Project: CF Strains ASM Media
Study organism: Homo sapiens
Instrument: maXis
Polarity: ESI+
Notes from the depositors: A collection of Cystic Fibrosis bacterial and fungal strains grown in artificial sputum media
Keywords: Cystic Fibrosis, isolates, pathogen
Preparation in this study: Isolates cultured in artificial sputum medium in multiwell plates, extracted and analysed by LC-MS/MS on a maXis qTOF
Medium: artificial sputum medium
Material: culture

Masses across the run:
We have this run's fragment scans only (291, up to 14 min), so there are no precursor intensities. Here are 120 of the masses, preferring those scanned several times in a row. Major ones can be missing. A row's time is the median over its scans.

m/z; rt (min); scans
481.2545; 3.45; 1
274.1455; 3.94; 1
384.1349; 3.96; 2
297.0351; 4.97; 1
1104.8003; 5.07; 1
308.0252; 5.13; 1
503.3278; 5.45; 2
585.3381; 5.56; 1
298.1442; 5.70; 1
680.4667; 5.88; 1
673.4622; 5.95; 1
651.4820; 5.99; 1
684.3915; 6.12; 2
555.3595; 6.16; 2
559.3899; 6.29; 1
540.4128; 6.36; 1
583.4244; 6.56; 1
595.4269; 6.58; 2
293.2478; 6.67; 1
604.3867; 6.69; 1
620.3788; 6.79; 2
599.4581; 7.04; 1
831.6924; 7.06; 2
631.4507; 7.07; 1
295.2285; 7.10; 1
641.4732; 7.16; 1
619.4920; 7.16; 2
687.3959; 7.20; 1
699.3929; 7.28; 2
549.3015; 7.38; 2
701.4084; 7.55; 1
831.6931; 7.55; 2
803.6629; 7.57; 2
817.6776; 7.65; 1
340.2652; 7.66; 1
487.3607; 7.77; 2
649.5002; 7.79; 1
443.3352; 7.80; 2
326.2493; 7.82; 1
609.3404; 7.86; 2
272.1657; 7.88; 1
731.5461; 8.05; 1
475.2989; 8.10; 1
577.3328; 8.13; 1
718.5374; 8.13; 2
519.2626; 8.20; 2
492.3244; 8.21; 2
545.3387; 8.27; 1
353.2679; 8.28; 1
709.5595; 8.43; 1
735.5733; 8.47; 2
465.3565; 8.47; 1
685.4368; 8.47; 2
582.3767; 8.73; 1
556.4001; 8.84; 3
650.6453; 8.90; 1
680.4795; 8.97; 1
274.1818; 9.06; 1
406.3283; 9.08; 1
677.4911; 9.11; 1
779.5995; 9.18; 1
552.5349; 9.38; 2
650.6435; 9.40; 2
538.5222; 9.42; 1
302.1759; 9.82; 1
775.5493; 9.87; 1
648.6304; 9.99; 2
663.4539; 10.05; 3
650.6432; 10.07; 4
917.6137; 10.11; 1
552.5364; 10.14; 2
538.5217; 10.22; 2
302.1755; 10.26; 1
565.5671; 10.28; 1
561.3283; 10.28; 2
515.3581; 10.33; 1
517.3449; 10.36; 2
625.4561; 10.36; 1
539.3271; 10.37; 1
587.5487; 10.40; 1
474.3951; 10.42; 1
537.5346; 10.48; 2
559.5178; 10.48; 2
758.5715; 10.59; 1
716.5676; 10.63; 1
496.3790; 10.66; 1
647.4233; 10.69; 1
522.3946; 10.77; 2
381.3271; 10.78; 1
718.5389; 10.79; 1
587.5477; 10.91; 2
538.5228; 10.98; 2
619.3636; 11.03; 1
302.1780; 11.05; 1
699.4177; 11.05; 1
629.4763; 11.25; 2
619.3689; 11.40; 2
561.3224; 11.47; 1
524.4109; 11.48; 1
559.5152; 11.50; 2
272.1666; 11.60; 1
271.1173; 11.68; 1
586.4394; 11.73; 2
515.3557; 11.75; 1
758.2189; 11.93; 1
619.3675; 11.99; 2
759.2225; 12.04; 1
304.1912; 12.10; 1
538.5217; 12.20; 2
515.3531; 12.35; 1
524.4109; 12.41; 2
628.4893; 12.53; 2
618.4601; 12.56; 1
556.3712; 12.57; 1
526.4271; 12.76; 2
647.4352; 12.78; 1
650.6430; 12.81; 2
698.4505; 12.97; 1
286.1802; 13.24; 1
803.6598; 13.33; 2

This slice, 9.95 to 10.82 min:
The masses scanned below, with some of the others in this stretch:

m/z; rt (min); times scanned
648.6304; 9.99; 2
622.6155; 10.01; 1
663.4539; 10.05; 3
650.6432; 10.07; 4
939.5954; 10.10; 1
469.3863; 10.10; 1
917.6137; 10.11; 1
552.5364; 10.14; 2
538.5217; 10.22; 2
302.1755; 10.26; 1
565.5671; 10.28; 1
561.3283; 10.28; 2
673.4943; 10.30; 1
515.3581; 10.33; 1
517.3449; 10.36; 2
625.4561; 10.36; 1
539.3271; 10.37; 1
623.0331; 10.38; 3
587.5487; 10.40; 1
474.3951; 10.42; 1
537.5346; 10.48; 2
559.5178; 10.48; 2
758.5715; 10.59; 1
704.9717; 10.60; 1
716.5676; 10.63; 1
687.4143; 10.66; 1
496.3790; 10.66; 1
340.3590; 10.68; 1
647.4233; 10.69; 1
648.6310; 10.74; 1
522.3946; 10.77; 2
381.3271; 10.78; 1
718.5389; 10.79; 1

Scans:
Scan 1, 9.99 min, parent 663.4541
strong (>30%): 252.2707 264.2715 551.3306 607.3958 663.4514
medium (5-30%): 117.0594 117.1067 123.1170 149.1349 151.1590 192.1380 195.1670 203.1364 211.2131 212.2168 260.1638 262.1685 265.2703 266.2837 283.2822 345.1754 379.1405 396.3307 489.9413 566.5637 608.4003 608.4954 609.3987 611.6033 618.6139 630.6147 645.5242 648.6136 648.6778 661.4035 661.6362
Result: The ion is C42H64O4P+. A better scan would help confirm this. Some main peaks are unassigned, so the spectrum may be mixed.

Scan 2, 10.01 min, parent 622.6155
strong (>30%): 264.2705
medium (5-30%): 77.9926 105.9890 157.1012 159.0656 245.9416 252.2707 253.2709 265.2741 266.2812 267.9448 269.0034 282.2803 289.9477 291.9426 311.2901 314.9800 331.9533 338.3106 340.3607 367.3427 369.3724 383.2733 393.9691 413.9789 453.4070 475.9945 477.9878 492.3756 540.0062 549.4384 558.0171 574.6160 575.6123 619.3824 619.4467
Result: ceramide; Cer 18:1;O2/22:0; C40H79NO3; [M+H]+.
Fragment ions:
- 157.1012 C12H13+
- 252.2707 C17H34N+
- 264.2705 C18H34N+
- 282.2803 C18H36NO+
- 369.3724 C24H49O2+

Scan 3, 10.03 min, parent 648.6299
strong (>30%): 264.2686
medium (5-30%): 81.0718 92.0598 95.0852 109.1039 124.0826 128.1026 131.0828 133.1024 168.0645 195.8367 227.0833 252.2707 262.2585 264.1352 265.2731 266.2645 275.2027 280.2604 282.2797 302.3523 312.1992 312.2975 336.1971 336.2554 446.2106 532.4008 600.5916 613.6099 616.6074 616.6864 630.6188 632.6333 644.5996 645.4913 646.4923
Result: ceramide; Cer 18:1;O2/24:1; C42H81NO3; [M+H]+.
Fragment ions:
- 95.0852 C7H11+
- 133.1024 C10H13+
- 252.2707 C17H34N+
- 264.2686 C18H34N+
- 275.2027 C18H27O2+
- 282.2797 C18H36NO+
- 616.6074 C41H78NO2+ loss of CH4O
- 630.6188 C42H80NO2+ loss of H2O

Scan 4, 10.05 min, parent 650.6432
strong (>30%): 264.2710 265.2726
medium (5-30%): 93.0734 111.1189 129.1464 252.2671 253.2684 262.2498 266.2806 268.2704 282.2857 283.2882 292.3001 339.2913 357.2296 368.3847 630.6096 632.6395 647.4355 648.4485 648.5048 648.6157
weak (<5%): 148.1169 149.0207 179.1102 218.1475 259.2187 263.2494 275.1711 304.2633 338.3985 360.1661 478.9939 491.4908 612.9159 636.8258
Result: The ion is C42H84NO3+.

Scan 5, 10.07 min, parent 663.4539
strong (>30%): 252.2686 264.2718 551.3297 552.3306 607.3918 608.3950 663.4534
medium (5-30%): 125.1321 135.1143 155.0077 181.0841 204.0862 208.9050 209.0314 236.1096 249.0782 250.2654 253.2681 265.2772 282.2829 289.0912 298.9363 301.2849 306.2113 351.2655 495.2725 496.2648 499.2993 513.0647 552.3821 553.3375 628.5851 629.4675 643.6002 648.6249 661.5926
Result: Best ion formula, uncertain: C42H64O4P+. Some main peaks are unassigned, so the spectrum may be mixed.

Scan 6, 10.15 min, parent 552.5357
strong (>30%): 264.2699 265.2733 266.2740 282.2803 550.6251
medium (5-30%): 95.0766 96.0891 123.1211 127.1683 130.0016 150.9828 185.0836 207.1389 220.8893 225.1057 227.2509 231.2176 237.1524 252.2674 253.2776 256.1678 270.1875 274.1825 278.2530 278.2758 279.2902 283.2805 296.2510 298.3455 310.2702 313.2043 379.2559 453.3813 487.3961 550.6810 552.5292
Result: Level 3: Cer 18:1;O2/17:0 | C35H69NO3 | [M+H]+.
Fragment ions:
- 207.1389 C13H19O2+
- 252.2674 C17H34N+
- 264.2699 C18H34N+
- 282.2803 C18H36NO+
- 298.3455 C20H44N+
- 552.5292 precursor

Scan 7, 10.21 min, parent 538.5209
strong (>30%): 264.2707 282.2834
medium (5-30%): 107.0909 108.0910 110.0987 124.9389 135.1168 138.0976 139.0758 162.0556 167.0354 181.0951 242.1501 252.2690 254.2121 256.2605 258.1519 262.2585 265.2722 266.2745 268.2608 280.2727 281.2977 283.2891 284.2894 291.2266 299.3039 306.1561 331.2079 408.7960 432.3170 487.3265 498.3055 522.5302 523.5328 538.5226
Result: The ion is C34H68NO3+. Some main peaks are unassigned, so the spectrum may be mixed.

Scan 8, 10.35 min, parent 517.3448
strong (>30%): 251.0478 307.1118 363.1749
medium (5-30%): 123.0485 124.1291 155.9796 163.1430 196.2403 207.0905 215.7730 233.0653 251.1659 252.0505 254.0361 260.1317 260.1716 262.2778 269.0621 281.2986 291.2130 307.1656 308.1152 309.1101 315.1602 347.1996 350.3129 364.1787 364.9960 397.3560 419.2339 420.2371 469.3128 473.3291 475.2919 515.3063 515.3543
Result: Ion C31H50O4P+, likely [M+H]+ of C31H49O4P; structure open. (p = 0.90). Likely class: Organic phosphoric acids and derivatives.
Chance of each structure for C31H49O4P [M+H]+:
- CC(C)OP(=O)(Oc1ccc(C(C)(C)C)cc1C(C)(C)C)Oc1ccc(C(C)(C)C)cc1C(C)(C)C (in silico) (0.14)
- CCCOP(=O)(Oc1ccc(C(C)(C)C)cc1C(C)(C)C)Oc1ccc(C(C)(C)C)cc1C(C)(C)C (in silico) (0.06)
- something else (0.80)
Fragment ions:
- 291.2130 C22H27+
- 307.1118 C16H20O4P+
- 363.1749 C20H28O4P+
- 419.2339 C24H36O4P+ loss of C7H14

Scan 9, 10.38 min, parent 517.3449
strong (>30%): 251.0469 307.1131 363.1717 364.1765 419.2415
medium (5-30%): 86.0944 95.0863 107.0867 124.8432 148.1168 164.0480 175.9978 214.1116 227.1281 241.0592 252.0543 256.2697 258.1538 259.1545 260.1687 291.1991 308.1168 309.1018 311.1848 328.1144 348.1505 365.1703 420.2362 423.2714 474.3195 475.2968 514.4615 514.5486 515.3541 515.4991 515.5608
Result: Losses from the precursor: C3H6 to 475.2968. Low-mass fragments fit 107.0867 C8H11+, 95.0863 C7H11+. No confident formula. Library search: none.

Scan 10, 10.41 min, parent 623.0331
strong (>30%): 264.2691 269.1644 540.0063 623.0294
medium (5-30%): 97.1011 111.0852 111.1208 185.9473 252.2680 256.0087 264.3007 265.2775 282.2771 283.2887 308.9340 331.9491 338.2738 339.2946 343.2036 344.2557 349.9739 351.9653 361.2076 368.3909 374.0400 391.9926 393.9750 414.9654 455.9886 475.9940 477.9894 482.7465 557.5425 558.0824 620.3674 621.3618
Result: Low-mass fragments fit 97.1011 C7H13+. No confident formula. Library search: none.

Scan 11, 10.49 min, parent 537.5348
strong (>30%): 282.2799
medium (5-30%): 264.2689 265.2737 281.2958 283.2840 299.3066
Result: Tentatively N-[2-(hexadecanoylamino)ethyl]hexadecanamide, CCCCCCCCCCCCCCCC(=O)NCCNC(=O)CCCCCCCCCCCCCCC or a related isomer (C34H68N2O2, [M+H]+). (p = 0.67). Likely class: Fatty Acyls.
Fragment ions:
- 264.2689 C18H34N+
- 281.2958 C18H37N2+
- 282.2799 C18H36NO+
- 299.3066 C18H39N2O+

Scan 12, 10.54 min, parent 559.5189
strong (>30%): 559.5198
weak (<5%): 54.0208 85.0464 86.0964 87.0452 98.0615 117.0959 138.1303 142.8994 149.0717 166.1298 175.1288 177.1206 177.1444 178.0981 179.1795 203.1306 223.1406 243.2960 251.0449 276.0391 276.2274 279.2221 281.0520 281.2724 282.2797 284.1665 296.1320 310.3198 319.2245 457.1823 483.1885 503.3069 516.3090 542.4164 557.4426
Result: Comes out with scan 11, and the two masses fit one molecule, C34H68N2O2, as [M+H]+ there and [M+Na]+ here. The ion is then C34H68N2NaO2+.

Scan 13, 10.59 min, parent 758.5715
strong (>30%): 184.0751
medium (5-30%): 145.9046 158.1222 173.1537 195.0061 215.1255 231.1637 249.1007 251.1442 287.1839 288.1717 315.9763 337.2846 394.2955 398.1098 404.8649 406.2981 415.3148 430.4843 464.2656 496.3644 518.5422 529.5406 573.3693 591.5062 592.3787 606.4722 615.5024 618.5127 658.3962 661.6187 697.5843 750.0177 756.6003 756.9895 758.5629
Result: Fragments are those of a phosphatidylcholine. Mass fits PC 34:2, C42H80NO8P, as [M+H]+.
Fragment ions:
- 173.1537 C10H21O2+
- 184.0751 C12H10NO+
- 251.1442 C18H19O+
- 287.1839 C15H27O5+
- 288.1717 C14H27NO3P+
- 337.2846 C18H42O3P+
- 394.2955 C23H40NO4+
- 406.2981 C24H40NO4+
- 615.5024 C39H67O5+
- 618.5127 C38H68NO5+
- 758.5629 precursor

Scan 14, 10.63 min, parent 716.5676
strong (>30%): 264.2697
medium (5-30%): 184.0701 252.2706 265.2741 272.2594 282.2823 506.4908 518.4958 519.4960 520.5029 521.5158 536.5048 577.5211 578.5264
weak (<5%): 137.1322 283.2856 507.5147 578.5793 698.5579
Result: Tentative: HexCer 34:1;O3 (C40H77NO9, [M+H]+).
Fragment ions:
- 252.2706 C17H34N+
- 264.2697 C18H34N+
- 272.2594 C16H34NO2+
- 506.4908 C33H64NO2+
- 536.5048 C34H66NO3+
- 698.5579 C40H76NO8+ loss of H2O

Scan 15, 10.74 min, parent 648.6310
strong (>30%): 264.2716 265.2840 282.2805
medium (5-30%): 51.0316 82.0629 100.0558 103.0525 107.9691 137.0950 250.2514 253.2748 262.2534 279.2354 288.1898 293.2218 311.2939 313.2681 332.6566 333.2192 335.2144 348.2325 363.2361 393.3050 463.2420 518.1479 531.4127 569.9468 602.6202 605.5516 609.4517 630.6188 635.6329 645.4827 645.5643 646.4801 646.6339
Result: Fragments are those of a ceramide. Mass fits Cer 18:1;O2/24:1, C42H81NO3, as [M+H]+. Double-bond positions are not determined.
Fragment ions:
- 137.0950 C9H13O+
- 250.2514 C17H32N+
- 262.2534 C18H32N+
- 282.2805 C18H36NO+
- 311.2939 C20H39O2+
- 602.6202 C41H80NO+ loss of CH2O2
- 630.6188 C42H80NO2+ loss of H2O

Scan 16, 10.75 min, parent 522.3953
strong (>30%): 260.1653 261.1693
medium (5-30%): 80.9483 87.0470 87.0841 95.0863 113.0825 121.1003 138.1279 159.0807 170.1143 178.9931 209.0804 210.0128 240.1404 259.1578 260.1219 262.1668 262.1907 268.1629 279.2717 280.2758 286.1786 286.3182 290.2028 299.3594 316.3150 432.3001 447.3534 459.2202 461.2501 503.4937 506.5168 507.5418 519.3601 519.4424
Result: Low-mass fragments fit 138.1279 C9H16N+, 95.0863 C7H11+. No confident formula. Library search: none.

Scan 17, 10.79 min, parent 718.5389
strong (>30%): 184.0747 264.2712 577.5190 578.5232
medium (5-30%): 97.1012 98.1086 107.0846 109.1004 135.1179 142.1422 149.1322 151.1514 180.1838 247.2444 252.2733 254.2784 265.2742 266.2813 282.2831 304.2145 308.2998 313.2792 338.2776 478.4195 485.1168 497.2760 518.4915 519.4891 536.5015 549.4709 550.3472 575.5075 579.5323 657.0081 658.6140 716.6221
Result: The ion is C39H77NO8P+. (p = 0.98). Likely class: Glycerophospholipids.
Fragment ions:
- 97.1012 C7H13+
- 107.0846 C8H11+
- 109.1004 C8H13+
- 135.1179 C10H15+
- 149.1322 C11H17+
- 304.2145 C15H30NO5+
- 518.4915 C34H64NO2+
- 536.5015 C34H66NO3+
- 550.3472 C27H53NO8P+
- 575.5075 C37H67O4+
- 577.5190 C37H69O4+
- 579.5323 C37H71O4+

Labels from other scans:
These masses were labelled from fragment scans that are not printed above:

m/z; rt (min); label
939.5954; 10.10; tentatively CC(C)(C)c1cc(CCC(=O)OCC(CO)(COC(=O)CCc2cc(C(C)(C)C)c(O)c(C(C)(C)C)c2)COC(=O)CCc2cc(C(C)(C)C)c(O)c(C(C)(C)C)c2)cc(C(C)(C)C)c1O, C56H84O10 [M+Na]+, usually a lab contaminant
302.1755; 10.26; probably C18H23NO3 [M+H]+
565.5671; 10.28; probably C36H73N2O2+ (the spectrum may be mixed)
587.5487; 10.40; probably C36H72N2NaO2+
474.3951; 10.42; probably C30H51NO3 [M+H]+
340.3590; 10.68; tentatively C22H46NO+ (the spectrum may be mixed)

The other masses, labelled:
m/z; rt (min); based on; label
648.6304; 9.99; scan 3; Cer 18:1;O2/24:1, C42H81NO3 [M+H]+
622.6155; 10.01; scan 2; Cer 18:1;O2/22:0, C40H79NO3 [M+H]+
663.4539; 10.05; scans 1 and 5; probably C42H64O4P+ (the spectrum may be mixed)
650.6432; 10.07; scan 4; probably C42H84NO3+
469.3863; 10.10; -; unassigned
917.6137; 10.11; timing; probably [M+H]+ of the molecule that gives 939.5954 (C56H84O10), usually a lab contaminant
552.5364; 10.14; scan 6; Cer 18:1;O2/17:0, C35H69NO3 [M+H]+
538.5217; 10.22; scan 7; probably C34H68NO3+ (the spectrum may be mixed)
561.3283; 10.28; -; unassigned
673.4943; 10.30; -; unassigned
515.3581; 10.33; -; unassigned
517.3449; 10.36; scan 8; probably C31H49O4P [M+H]+
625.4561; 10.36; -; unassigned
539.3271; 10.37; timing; probably [M+Na]+ of the molecule that gives 517.3449 (C31H49O4P)
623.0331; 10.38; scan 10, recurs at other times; unassigned (perhaps background, or a peak's tail)
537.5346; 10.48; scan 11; tentatively N-[2-(hexadecanoylamino)ethyl]hexadecanamide or an isomer, C34H68N2O2 [M+H]+, usually a lab contaminant
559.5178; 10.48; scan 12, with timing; probably [M+Na]+ of the molecule that gives 537.5346 (tentatively N-[2-(hexadecanoylamino)ethyl]hexadecanamide or an isomer), usually a lab contaminant
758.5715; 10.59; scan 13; PC 34:2, C42H80NO8P [M+H]+
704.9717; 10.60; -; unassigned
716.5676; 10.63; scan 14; tentatively HexCer 34:1;O3 or an isomer, C40H77NO9 [M+H]+
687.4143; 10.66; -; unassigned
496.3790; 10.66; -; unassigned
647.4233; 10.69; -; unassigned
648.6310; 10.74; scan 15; Cer 18:1;O2/24:1, C42H81NO3 [M+H]+
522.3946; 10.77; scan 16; unassigned
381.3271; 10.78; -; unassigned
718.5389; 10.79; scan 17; C39H77NO8P+

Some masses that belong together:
- At 10.10 min, 2 masses probably come from one molecule, tentatively CC(C)(C)c1cc(CCC(=O)OCC(CO)(COC(=O)CCc2cc(C(C)(C)C)c(O)c(C(C)(C)C)c2)COC(=O)CCc2cc(C(C)(C)C)c(O)c(C(C)(C)C)c2)cc(C(C)(C)C)c1O (C56H84O10), usually a lab contaminant: 939.5954 [M+Na]+ and 917.6137 [M+H]+.
- At 10.36 min, 2 masses probably come from one molecule, C31H49O4P: 517.3449 [M+H]+ and 539.3271 [M+Na]+.
- At 10.48 min, 2 masses probably come from one molecule, tentatively N-[2-(hexadecanoylamino)ethyl]hexadecanamide or an isomer (C34H68N2O2), usually a lab contaminant: 537.5346 [M+H]+ and 559.5178 [M+Na]+.